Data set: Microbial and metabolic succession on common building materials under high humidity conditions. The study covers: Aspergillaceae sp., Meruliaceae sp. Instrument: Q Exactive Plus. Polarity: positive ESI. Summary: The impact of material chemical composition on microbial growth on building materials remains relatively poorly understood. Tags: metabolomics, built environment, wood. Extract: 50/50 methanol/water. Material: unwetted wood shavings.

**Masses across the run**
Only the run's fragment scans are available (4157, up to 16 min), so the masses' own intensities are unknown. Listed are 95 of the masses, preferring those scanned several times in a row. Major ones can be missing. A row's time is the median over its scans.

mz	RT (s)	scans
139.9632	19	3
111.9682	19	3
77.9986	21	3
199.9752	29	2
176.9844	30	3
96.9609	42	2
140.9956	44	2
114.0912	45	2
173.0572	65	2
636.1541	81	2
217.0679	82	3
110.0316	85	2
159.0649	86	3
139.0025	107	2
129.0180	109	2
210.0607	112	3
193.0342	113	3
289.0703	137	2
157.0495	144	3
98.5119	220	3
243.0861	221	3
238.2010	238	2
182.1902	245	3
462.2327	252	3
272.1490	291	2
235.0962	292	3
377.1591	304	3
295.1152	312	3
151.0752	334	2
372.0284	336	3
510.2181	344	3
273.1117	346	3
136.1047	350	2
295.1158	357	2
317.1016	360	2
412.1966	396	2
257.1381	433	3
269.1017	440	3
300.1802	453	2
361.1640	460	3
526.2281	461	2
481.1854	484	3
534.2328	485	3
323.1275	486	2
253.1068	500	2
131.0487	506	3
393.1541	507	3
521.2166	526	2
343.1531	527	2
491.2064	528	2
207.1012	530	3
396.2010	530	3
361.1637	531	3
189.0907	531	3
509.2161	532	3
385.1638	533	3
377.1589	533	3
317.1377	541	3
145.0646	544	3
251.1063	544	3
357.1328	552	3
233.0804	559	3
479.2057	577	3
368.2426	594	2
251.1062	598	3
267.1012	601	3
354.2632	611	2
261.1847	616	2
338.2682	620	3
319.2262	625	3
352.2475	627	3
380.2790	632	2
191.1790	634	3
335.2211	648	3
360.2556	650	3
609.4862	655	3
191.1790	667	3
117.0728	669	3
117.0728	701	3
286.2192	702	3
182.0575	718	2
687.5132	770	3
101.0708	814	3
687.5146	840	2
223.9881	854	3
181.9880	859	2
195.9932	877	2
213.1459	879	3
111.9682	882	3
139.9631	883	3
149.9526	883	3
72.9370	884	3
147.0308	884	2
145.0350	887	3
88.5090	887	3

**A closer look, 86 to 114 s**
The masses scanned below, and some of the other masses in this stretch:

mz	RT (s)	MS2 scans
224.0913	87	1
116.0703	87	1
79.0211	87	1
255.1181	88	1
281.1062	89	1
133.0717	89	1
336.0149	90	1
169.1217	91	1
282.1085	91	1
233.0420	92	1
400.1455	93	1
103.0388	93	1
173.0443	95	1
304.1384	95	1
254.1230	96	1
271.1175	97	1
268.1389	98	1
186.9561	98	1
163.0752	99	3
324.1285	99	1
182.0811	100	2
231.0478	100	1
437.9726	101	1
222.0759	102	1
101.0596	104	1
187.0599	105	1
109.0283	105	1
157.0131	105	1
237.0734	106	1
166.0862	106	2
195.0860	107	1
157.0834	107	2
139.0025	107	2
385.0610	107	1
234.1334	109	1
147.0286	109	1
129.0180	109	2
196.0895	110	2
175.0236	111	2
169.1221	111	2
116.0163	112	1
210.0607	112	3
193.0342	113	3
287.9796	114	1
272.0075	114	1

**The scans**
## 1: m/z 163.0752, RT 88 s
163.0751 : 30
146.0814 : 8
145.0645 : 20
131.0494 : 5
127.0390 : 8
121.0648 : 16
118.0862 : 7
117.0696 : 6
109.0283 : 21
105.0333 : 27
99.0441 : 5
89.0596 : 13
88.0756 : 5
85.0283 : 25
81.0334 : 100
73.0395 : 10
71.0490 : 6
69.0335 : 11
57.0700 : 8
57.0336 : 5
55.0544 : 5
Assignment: The ion is C10H11O2+. Confidence 0.98.
Peak formulas, by exact mass: 55.0544: C4H7+ (C6H4O2 lost); 57.0336: C3H5O+ (C7H6O lost); 69.0335: C4H5O+ (C6H6O lost); 71.0490: C4H7O+ (C6H4O lost); 81.0334: C5H5O+ (C5H6O lost); 85.0283: C4H5O2+ (C6H6 lost); 99.0441: C5H7O2+ (C5H4 lost); 105.0333: C7H5O+ (C3H6O lost); 109.0283: C6H5O2+ (C4H6 lost); 117.0696: C9H9+ (CH2O2 lost); 121.0648: C8H9O+ (C2H2O lost); 131.0494: C9H7O+ (CH4O lost); 145.0645: C10H9O+ (H2O lost); 163.0751: precursor

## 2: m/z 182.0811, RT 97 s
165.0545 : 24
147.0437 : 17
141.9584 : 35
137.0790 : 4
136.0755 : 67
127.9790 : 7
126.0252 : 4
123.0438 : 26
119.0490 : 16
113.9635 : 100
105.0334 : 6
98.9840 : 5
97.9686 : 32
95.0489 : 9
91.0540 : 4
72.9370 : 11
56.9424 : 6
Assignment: The ion is C9H12NO3+. Much of the strong signal is not assigned to this ion.

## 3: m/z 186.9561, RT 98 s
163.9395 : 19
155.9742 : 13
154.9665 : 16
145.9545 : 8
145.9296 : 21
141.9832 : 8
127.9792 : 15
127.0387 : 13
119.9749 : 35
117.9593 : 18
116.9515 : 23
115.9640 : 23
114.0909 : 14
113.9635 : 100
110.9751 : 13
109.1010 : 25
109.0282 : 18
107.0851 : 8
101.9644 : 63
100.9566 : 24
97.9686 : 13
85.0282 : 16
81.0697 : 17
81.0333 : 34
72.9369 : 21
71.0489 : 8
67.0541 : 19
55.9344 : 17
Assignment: Likely inorganic or metal-containing ion. A better scan would help confirm this. Confidence 0.78.

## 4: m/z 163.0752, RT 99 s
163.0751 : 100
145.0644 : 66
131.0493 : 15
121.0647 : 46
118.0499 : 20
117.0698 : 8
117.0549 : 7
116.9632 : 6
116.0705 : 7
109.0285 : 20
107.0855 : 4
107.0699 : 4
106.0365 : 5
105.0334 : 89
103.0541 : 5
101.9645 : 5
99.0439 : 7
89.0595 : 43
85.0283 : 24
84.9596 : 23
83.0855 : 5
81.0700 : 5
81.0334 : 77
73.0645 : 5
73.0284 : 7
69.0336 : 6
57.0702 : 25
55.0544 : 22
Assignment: The ion is C10H11O2+. Confidence 1.00.
Peak formulas, by exact mass: 55.0544: C4H7+ (C6H4O2 lost); 69.0336: C4H5O+ (C6H6O lost); 73.0284: C3H5O2+ (C7H6 lost); 81.0334: C5H5O+ (C5H6O lost); 81.0700: C6H9+ (C4H2O2 lost); 85.0283: C4H5O2+ (C6H6 lost); 99.0439: C5H7O2+ (C5H4 lost); 103.0541: C8H7+ (C2H4O2 lost); 105.0334: C7H5O+ (C3H6O lost); 107.0855: C8H11+ (C2O2 lost); 109.0285: C6H5O2+ (C4H6 lost); 117.0698: C9H9+ (CH2O2 lost); 121.0647: C8H9O+ (C2H2O lost); 131.0493: C9H7O+ (CH4O lost); 145.0644: C10H9O+ (H2O lost); 163.0751: precursor

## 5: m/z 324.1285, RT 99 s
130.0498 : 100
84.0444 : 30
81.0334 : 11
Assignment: Best ion formula, uncertain: C12H22NO9+. Confidence 0.53.
Ranked candidates for C12H21NO9 [M+H]+: COC(CO)C(O)C1OC(O)(C(=O)O)CC(O)C1NC(C)=O: 0.35; not listed: 0.65
Peak formulas, by exact mass: 81.0334: C5H5O+; 84.0444: C4H6NO+; 130.0498: C5H8NO3+ (C7H14O6 lost)

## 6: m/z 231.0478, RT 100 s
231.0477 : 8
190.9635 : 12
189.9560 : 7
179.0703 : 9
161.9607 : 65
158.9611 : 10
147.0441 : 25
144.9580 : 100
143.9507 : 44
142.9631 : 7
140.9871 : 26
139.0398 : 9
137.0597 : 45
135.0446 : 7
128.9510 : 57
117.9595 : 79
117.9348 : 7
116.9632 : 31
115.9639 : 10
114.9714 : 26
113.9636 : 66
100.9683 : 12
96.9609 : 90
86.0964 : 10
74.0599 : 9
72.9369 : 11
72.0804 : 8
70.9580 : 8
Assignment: Likely inorganic or metal-containing ion. Confidence 0.65.

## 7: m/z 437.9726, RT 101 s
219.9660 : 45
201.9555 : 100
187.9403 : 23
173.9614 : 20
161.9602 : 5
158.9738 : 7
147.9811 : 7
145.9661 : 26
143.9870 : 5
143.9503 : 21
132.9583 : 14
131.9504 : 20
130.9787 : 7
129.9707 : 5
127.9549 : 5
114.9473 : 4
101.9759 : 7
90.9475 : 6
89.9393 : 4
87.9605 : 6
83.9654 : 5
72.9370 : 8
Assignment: Likely inorganic or metal-containing ion. Confidence 0.80.

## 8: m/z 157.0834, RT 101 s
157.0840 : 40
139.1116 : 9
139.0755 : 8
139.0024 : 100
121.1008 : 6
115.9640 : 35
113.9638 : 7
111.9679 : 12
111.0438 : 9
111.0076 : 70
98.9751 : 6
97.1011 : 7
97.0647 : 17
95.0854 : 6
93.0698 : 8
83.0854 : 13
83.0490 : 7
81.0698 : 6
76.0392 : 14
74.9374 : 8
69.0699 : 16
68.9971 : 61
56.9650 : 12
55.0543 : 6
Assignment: Best ion formula, uncertain: C6H14NaO3+. A better scan would help confirm this. Much of the strong signal is not assigned to this ion.

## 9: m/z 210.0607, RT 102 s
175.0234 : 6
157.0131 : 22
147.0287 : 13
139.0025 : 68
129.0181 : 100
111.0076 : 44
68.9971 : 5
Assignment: [M+NH4]+ of Citric acid (C6H8O7); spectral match. O=C(O)CC(O)(CC(=O)O)C(=O)O Regioisomers cannot be ruled out by MS2.
Peak formulas, by exact mass: 68.9971: C3HO2+; 111.0076: C5H3O3+; 129.0181: C5H5O4+; 147.0287: C5H7O5+ (CH5NO2 lost); 157.0131: C6H5O5+ (2 H2O + NH3 lost); 175.0234: C6H7O6+ (H2O + NH3 lost)

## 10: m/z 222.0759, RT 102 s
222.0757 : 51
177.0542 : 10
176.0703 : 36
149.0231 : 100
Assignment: The ion is C11H12NO4+. Confidence 1.00.
Peak formulas, by exact mass: 149.0231: C8H5O3+ (C3H7NO lost); 176.0703: C10H10NO2+ (CH2O2 lost); 177.0542: C10H9O3+ (CH3NO lost); 222.0757: precursor

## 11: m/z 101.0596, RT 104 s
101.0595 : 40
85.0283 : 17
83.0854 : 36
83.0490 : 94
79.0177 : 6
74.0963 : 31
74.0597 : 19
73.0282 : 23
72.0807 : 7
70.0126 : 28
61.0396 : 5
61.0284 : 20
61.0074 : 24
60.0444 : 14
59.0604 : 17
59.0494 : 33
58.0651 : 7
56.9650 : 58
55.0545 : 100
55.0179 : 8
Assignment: Ion C5H9O2+, likely [M+H]+ of C5H8O2; structure open. Confidence 0.96.
Ranked candidates for C5H8O2 [M+H]+: Acetylacetone, CC(=O)CC(C)=O: 0.25; 4-Oxopentanal, CC(=O)CCC=O: 0.11; Glutaraldehyde, O=CCCCC=O: 0.07; 5-valerolactone, O=C1CCCCO1: 0.06; not listed: 0.51
Peak formulas, by exact mass: 55.0179: C3H3O+ (C2H6O lost); 55.0545: C4H7+ (CH2O2 lost); 59.0494: C3H7O+ (C2H2O lost); 61.0284: C2H5O2+ (C3H4 lost); 73.0282: C3H5O2+ (C2H4 lost); 83.0490: C5H7O+ (H2O lost); 85.0283: C4H5O2+ (CH4 lost); 101.0595: precursor

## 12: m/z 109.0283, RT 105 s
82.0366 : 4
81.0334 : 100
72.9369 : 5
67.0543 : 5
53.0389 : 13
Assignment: The ion is C6H5O2+. May be an in-source fragment. Confidence 1.00.
Peak formulas, by exact mass: 53.0389: C4H5+ (C2O2 lost); 81.0334: C5H5O+ (CO lost)

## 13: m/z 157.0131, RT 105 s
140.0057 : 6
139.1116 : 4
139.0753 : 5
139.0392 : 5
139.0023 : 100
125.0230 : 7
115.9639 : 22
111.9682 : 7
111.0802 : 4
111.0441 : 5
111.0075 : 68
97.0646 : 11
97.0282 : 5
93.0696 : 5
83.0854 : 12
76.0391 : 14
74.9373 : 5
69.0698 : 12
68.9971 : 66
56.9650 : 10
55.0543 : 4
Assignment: The ion is C6H5O5+. May be an in-source fragment. Confidence 1.00.
Peak formulas, by exact mass: 68.9971: C3HO2+ (C3H4O3 lost); 111.0075: C5H3O3+ (CH2O2 lost)

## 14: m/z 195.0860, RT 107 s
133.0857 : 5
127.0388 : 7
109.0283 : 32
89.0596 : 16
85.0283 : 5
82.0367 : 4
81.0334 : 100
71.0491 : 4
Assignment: The ion is C7H15O6+. Confidence 1.00.
Peak formulas, by exact mass: 71.0491: C4H7O+ (C3H8O5 lost); 81.0334: C5H5O+; 85.0283: C4H5O2+; 89.0596: C4H9O2+ (C3H6O4 lost); 109.0283: C6H5O2+; 127.0388: C6H7O3+; 133.0857: C6H13O3+ (CH2O3 lost)

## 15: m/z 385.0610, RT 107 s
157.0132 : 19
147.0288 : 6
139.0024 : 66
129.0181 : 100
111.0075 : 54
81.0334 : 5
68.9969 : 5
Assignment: Elutes with scan 9, and together they fit one molecule, C6H8O7, as [M+NH4]+ there and [2M+H]+ here. So this ion is probably C12H17O14+.
Peak formulas, by exact mass: 68.9969: C3HO2+; 81.0334: C5H5O+; 111.0075: C5H3O3+; 129.0181: C5H5O4+; 147.0288: C5H7O5+; 157.0132: C6H5O5+

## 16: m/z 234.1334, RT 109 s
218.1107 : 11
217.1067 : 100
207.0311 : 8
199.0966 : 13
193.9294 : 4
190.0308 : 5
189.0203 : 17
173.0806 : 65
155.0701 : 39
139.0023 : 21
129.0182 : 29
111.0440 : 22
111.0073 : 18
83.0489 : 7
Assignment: The ion is C10H20NO5+. Confidence 1.00. Class: Carboxylic acids and derivatives.
Peak formulas, by exact mass: 83.0489: C5H7O+ (C5H13NO4 lost); 111.0073: C5H3O3+; 111.0440: C6H7O2+; 155.0701: C8H11O3+; 173.0806: C8H13O4+ (C2H7NO lost); 199.0966: C10H15O4+ (H2O + NH3 lost); 217.1067: C10H17O5+ (NH3 lost)

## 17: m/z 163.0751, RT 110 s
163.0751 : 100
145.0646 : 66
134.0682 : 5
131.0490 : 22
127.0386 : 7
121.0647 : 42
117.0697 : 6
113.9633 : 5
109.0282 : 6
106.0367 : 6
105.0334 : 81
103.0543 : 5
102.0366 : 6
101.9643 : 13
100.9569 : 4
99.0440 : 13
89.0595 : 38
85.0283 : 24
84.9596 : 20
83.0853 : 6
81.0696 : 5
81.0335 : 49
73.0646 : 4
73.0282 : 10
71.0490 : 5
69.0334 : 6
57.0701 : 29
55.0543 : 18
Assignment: The ion is C10H11O2+. Confidence 1.00.
Peak formulas, by exact mass: 55.0543: C4H7+ (C6H4O2 lost); 69.0334: C4H5O+ (C6H6O lost); 71.0490: C4H7O+ (C6H4O lost); 73.0282: C3H5O2+ (C7H6 lost); 81.0335: C5H5O+ (C5H6O lost); 81.0696: C6H9+ (C4H2O2 lost); 85.0283: C4H5O2+ (C6H6 lost); 99.0440: C5H7O2+ (C5H4 lost); 103.0543: C8H7+ (C2H4O2 lost); 105.0334: C7H5O+ (C3H6O lost); 109.0282: C6H5O2+ (C4H6 lost); 117.0697: C9H9+ (CH2O2 lost); 121.0647: C8H9O+ (C2H2O lost); 131.0490: C9H7O+ (CH4O lost); 145.0646: C10H9O+ (H2O lost); 163.0751: precursor

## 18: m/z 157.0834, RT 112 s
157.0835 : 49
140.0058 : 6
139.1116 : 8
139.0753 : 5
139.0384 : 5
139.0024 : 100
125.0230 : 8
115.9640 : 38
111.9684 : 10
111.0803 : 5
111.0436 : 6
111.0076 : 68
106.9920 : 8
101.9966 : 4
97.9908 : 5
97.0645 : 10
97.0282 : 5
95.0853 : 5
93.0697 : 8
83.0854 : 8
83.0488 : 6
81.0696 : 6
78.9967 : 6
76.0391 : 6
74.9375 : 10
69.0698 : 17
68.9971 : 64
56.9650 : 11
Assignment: Best ion formula, uncertain: C6H14NaO3+. A better scan would help confirm this. Much of the strong signal is not assigned to this ion.

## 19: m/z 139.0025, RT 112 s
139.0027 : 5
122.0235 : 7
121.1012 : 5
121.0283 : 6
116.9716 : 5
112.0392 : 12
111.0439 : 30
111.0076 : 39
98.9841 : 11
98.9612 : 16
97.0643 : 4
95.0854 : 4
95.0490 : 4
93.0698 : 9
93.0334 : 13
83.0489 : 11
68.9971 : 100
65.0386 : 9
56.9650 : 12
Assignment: The ion is C6H3O4+. Confidence 0.93.
Peak formulas, by exact mass: 68.9971: C3HO2+ (C3H2O2 lost); 111.0076: C5H3O3+ (CO lost); 139.0027: precursor

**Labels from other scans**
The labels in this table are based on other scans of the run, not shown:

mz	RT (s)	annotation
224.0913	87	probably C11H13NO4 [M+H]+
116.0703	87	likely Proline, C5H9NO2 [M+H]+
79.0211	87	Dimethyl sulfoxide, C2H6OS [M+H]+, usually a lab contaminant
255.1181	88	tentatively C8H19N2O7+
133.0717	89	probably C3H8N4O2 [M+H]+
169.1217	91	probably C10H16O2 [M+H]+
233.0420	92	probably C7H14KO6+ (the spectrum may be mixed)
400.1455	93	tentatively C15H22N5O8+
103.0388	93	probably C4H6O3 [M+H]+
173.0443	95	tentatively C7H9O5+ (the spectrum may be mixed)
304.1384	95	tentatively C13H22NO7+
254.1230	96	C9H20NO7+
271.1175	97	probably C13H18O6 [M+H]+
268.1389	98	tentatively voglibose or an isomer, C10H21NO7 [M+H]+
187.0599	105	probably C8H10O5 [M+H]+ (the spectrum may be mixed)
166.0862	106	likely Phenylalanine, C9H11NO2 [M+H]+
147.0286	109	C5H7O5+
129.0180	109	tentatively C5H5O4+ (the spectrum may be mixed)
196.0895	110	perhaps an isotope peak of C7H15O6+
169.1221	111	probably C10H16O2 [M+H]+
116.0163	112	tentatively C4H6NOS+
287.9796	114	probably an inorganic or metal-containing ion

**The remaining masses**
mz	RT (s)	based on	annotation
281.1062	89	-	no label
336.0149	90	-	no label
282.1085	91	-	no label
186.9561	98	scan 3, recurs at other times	probably an inorganic or metal-containing ion (perhaps background, or a peak's tail)
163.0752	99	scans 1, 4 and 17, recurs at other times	C10H11O2+ (perhaps background, or a peak's tail)
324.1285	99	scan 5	tentatively C12H22NO9+
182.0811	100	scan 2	probably C9H12NO3+ (the spectrum may be mixed)
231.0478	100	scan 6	probably an inorganic or metal-containing ion
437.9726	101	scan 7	probably an inorganic or metal-containing ion
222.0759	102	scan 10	C11H12NO4+
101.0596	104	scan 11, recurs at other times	probably C5H8O2 [M+H]+ (perhaps background, or a peak's tail)
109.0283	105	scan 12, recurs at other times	C6H5O2+ (perhaps background, or a peak's tail)
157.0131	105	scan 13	C6H5O5+
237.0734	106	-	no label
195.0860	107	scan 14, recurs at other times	C7H15O6+ (perhaps background, or a peak's tail)
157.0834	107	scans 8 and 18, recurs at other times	tentatively C6H14NaO3+ (the spectrum may be mixed) (perhaps background, or a peak's tail)
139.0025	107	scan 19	C6H3O4+
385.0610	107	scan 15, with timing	probably [2M+H]+ of the molecule that gives 210.0607 (putatively Citric acid)
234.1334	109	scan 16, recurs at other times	C10H20NO5+ (perhaps background, or a peak's tail)
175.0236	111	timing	probably [M+H-H2O]+ of the molecule that gives 210.0607 (putatively Citric acid)
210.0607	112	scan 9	putatively Citric acid, C6H8O7 [M+NH4]+
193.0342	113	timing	probably [M+H]+ of the molecule that gives 210.0607 (putatively Citric acid)
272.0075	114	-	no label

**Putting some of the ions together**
- At 112 s, 4 masses probably come from one molecule, putatively Citric acid (C6H8O7): 210.0607 [M+NH4]+, 193.0342 [M+H]+, 175.0236 [M+H-H2O]+ and 385.0610 [2M+H]+.